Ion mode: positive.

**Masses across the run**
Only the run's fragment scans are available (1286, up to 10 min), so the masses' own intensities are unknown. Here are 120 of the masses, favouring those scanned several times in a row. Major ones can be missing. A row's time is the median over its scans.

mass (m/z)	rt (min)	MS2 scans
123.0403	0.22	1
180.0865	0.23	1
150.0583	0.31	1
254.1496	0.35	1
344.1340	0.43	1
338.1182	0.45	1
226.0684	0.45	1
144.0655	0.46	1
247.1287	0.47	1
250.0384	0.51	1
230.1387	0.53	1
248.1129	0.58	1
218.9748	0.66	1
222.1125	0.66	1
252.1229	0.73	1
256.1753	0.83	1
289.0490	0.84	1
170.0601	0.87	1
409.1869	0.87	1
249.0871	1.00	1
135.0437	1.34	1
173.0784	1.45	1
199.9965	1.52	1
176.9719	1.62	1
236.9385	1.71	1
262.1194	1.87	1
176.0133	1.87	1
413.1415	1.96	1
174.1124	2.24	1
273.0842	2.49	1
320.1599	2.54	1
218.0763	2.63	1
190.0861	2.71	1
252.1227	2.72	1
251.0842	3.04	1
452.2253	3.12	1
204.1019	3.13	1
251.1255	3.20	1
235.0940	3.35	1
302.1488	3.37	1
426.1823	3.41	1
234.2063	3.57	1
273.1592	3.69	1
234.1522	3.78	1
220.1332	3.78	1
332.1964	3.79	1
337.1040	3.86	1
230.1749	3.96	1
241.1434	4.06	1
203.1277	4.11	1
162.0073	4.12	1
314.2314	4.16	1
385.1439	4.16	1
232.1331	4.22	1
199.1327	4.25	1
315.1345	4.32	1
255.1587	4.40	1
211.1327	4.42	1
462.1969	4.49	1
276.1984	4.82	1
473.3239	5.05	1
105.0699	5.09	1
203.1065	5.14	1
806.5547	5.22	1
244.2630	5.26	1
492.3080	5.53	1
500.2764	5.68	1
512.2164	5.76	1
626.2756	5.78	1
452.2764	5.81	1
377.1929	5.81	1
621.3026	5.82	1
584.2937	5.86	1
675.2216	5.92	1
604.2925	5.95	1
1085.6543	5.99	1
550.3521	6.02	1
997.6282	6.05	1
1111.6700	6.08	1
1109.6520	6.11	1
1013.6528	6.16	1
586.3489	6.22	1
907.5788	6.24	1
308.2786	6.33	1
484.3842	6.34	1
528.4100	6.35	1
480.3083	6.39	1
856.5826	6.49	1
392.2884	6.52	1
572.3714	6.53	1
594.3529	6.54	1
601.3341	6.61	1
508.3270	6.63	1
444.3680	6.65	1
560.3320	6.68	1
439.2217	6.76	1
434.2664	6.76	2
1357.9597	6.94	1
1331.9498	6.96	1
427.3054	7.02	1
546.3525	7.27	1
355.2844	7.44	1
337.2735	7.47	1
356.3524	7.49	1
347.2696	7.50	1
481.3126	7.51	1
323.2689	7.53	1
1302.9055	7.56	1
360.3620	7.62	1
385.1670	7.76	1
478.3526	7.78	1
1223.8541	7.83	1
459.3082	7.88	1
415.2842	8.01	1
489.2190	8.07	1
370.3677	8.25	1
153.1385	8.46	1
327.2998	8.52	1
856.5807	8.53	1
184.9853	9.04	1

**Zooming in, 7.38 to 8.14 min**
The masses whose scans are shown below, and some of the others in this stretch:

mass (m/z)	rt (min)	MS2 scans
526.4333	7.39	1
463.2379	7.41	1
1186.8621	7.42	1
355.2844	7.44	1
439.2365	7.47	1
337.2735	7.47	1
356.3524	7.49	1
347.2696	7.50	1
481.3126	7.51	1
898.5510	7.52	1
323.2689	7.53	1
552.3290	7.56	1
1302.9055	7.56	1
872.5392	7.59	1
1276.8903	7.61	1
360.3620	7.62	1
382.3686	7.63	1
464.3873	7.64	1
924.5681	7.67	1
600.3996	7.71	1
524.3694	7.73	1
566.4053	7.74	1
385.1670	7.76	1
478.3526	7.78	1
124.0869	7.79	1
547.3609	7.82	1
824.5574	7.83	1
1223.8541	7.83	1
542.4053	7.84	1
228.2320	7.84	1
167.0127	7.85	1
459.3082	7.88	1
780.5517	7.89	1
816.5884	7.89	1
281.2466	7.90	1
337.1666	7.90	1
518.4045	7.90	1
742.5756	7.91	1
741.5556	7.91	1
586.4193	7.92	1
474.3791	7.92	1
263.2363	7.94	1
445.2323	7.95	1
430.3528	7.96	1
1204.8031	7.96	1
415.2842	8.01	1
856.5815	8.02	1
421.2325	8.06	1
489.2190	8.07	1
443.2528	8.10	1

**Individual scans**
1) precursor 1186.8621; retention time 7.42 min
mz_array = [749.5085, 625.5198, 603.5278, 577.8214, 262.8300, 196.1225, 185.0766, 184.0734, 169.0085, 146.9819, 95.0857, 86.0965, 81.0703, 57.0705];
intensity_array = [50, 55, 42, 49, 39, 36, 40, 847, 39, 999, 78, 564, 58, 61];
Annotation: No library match. No formula scored well. By mass alone: 95.0857 C7H11+, 86.0965 C5H12N+, 81.0703 C6H9+, 57.0705 C4H9+.

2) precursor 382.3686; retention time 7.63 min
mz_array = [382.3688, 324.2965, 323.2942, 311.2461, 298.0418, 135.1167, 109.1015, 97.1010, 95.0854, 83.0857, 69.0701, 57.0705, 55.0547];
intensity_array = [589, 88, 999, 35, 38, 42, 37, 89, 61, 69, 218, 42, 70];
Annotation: C24H48NO2+; most likely C24H48NO2 as [M]+. No structure assigned. (p = 0.92). Class: Organonitrogen compounds.
Peak formulas, by exact mass: 55.0547: C4H7+ | 57.0705: C4H9+ | 69.0701: C5H9+ | 83.0857: C6H11+ | 95.0854: C7H11+ | 97.1010: C7H13+ | 135.1167: C10H15+ | 323.2942: C21H39O2+ | 382.3688: C24H48NO2+ precursor

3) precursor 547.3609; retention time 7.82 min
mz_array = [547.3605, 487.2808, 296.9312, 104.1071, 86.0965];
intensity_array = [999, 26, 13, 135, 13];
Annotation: Ion formula C30H52NaO7+; adduct and structure open. Another ion of the same compound would help confirm this.

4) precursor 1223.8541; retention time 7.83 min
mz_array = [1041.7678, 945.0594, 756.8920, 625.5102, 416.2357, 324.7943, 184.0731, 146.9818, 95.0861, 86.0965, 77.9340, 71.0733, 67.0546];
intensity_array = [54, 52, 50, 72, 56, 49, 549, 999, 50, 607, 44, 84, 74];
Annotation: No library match. No formula scored well. By mass alone: 95.0861 C7H11+, 86.0965 C5H12N+, 67.0546 C5H7+.

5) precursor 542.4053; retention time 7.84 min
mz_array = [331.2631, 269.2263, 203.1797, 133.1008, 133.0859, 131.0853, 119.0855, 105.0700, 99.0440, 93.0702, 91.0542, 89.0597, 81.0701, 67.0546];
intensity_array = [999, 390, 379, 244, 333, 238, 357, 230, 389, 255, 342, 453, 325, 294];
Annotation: C30H56NO7+; most likely C30H52O7 as [M+NH4]+. No structure assigned. (p = 0.98). Class: Fatty Acyls.
Peak formulas, by exact mass: 67.0546: C5H7+ | 81.0701: C6H9+ | 91.0542: C7H7+ | 93.0702: C7H9+ | 99.0440: C5H7O2+ | 105.0700: C8H9+ | 119.0855: C9H11+ | 131.0853: C10H11+ | 133.1008: C10H13+ | 203.1797: C15H23+ | 269.2263: C20H29+

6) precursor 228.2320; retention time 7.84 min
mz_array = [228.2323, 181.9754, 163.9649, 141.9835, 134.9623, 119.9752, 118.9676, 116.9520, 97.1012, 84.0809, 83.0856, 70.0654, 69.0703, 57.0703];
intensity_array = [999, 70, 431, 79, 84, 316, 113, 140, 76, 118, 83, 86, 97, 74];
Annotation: C14H30NO+; most likely C14H29NO as [M+H]+. No structure assigned.

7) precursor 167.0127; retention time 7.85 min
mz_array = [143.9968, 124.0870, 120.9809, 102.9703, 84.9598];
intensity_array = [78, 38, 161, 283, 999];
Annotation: Likely inorganic or metal-containing ion. (p = 0.80)

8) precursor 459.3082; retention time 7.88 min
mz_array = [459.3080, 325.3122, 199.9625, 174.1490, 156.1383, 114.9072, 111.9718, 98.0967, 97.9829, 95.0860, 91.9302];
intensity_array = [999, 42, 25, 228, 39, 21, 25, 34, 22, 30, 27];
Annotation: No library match. No formula scored well. By mass alone: 174.1490 C9H20NO2+, 156.1383 C9H18NO+, 98.0967 C6H12N+, 95.0860 C7H11+.

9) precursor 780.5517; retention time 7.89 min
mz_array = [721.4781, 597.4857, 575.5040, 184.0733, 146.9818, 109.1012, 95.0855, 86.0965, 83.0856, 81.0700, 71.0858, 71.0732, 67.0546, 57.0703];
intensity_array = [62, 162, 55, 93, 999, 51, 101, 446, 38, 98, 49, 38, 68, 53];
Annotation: C42H80NNaO8P+; most likely C42H80NO8P as [M+Na]+. No structure assigned. (p = 0.83). Class: Glycerophospholipids.
Peak formulas, by exact mass: 57.0703: C4H9+ | 67.0546: C5H7+ | 71.0858: C5H11+ | 81.0700: C6H9+ | 86.0965: C5H12N+ | 95.0855: C7H11+ | 109.1012: C8H13+ | 146.9818: C2H5NaO4P+ | 575.5040: C37H67O4+ | 721.4781: C39H71NaO8P+

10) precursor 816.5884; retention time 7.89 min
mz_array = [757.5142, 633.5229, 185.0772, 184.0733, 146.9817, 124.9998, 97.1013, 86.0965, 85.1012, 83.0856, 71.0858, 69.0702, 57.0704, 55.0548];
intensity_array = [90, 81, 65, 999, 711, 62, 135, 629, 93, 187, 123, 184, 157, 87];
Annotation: Tentative composition C48H83NO7P+. Another ion of the same compound would help confirm this. (p = 0.81).
Peak formulas, by exact mass: 55.0548: C4H7+ | 57.0704: C4H9+ | 69.0702: C5H9+ | 71.0858: C5H11+ | 83.0856: C6H11+ | 85.1012: C6H13+ | 86.0965: C5H12N+ | 97.1013: C7H13+ | 124.9998: C2H6O4P+ | 184.0733: C5H15NO4P+ | 757.5142: C45H74O7P+

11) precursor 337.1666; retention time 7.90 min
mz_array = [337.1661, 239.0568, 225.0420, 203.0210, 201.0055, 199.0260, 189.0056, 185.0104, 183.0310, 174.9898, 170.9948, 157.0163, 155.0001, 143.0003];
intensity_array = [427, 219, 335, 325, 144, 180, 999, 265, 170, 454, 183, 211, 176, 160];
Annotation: Likely metal adduct ion. (p = 0.88)

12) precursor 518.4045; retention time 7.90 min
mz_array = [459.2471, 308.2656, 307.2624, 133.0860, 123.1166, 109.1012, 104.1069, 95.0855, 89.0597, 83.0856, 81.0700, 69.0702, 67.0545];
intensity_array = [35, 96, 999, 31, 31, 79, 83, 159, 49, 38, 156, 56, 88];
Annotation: C28H56NO7+; most likely C28H52O7 as [M+NH4]+. No structure assigned. Much of the strong signal is not assigned to this ion.

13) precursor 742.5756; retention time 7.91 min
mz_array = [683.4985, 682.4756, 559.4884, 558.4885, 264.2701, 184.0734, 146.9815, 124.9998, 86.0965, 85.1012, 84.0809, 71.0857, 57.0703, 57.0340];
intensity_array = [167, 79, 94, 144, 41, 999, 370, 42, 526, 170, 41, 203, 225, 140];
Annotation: Tentative composition C40H82NNaO7P+. (p = 0.53).
Peak formulas, by exact mass: 57.0340: C3H5O+ | 57.0703: C4H9+ | 71.0857: C5H11+ | 84.0809: C5H10N+ | 85.1012: C6H13+ | 86.0965: C5H12N+ | 146.9815: C2H5NaO4P+ | 683.4985: C37H73NaO7P+

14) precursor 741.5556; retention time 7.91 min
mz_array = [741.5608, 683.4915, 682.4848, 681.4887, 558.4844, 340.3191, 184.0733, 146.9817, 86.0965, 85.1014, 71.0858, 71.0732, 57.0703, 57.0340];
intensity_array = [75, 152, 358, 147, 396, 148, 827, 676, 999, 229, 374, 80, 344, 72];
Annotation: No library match. No formula scored well. Losses from the precursor: C3H9N to 682.4848. By mass alone: 86.0965 C5H12N+, 85.1014 C6H13+, 71.0858 C5H11+, 57.0703 C4H9+, 57.0340 C3H5O+.

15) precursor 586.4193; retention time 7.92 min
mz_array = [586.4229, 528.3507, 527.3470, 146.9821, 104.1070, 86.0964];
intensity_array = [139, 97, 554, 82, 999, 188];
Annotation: Likely the lipid LPC O-22:1 (C30H62NO6P, [M+Na]+). (p = 0.89).
Peak formulas, by exact mass: 86.0964: C5H12N+ | 104.1070: C5H14NO+ | 146.9821: C2H5NaO4P+ | 527.3470: C27H53NaO6P+ | 586.4229: C30H62NNaO6P+ precursor

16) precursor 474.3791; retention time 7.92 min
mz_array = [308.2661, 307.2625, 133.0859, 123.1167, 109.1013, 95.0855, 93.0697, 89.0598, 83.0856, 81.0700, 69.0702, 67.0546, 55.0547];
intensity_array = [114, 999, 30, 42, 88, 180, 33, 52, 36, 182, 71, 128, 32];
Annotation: C26H52NO6+; most likely C26H48O6 as [M+NH4]+. No structure assigned. Much of the strong signal is not assigned to this ion.

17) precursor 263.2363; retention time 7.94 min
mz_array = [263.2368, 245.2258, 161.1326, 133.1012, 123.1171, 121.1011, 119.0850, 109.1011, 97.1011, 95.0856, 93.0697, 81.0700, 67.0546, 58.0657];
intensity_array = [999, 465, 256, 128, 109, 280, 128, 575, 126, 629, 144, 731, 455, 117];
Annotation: Ion formula C18H31O+; adduct and structure open. (p = 1.00). Class: Fatty Acyls.
Peak formulas, by exact mass: 67.0546: C5H7+ | 81.0700: C6H9+ | 93.0697: C7H9+ | 95.0856: C7H11+ | 97.1011: C7H13+ | 109.1011: C8H13+ | 119.0850: C9H11+ | 121.1011: C9H13+ | 123.1171: C9H15+ | 133.1012: C10H13+ | 161.1326: C12H17+ | 245.2258: C18H29+ | 263.2368: C18H31O+ precursor

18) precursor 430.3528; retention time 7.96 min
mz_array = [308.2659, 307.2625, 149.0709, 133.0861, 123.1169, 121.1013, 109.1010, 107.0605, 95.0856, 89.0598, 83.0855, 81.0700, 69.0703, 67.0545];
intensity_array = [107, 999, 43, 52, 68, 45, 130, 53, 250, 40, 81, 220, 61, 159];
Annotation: Ion formula C24H48NO5+; adduct and structure open. Much of the strong signal is not assigned to this ion.

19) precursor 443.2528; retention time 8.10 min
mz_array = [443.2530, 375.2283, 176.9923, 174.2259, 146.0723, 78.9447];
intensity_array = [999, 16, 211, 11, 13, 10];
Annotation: Ion formula C21H41NaO6P+; adduct and structure open. (p = 0.95). Class: Glycerophospholipids.
Peak formulas, by exact mass: 176.9923: C3H7NaO5P+ | 443.2530: C21H41NaO6P+ precursor

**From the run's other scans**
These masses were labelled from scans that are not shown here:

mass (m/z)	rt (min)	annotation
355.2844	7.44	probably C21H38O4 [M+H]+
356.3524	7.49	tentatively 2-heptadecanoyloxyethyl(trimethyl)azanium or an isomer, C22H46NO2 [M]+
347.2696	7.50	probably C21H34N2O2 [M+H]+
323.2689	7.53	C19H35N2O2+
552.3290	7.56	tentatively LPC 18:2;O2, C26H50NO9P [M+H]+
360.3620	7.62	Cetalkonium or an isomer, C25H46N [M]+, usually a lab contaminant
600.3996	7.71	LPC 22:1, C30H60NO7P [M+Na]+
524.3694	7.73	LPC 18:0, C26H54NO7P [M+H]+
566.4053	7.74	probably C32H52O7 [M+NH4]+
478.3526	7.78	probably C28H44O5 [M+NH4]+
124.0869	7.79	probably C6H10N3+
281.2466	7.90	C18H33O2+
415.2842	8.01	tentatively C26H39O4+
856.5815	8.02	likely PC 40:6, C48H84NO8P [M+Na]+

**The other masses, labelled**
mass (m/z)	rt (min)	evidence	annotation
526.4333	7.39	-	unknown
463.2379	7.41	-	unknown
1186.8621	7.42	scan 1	unknown
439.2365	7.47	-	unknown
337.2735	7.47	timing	probably [M+H-H2O]+ of the molecule that gives 355.2844 (C21H38O4)
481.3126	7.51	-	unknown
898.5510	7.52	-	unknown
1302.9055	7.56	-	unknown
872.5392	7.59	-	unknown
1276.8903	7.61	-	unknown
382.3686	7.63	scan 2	probably C24H48NO2 [M]+
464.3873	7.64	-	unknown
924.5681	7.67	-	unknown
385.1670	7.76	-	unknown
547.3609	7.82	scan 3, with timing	probably [M+Na]+ of the molecule that gives 542.4053 (C30H52O7)
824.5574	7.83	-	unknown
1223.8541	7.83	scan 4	unknown
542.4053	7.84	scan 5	probably C30H52O7 [M+NH4]+
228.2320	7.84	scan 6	probably C14H29NO [M+H]+
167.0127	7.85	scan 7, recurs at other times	probably an inorganic or metal-containing ion (perhaps background, or a peak's tail)
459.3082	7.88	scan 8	unknown
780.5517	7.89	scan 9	probably C42H80NO8P [M+Na]+
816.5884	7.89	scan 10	tentatively C48H83NO7P+
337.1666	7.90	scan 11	probably a metal adduct ion
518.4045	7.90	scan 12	probably C28H52O7 [M+NH4]+ (the spectrum may be mixed)
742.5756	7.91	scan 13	tentatively C40H82NNaO7P+
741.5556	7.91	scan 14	unknown
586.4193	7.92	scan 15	likely LPC O-22:1, C30H62NO6P [M+Na]+
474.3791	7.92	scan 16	probably C26H48O6 [M+NH4]+ (the spectrum may be mixed)
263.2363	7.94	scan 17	C18H31O+
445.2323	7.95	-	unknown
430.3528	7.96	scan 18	probably C24H48NO5+ (the spectrum may be mixed)
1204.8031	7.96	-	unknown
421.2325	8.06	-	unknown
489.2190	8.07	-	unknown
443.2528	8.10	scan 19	C21H41NaO6P+

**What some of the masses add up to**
- At 7.44 min, 2 masses probably come from one molecule, C21H38O4: 355.2844 [M+H]+ and 337.2735 [M+H-H2O]+.
- At 7.84 min, 2 masses probably come from one molecule, C30H52O7: 542.4053 [M+NH4]+ and 547.3609 [M+Na]+.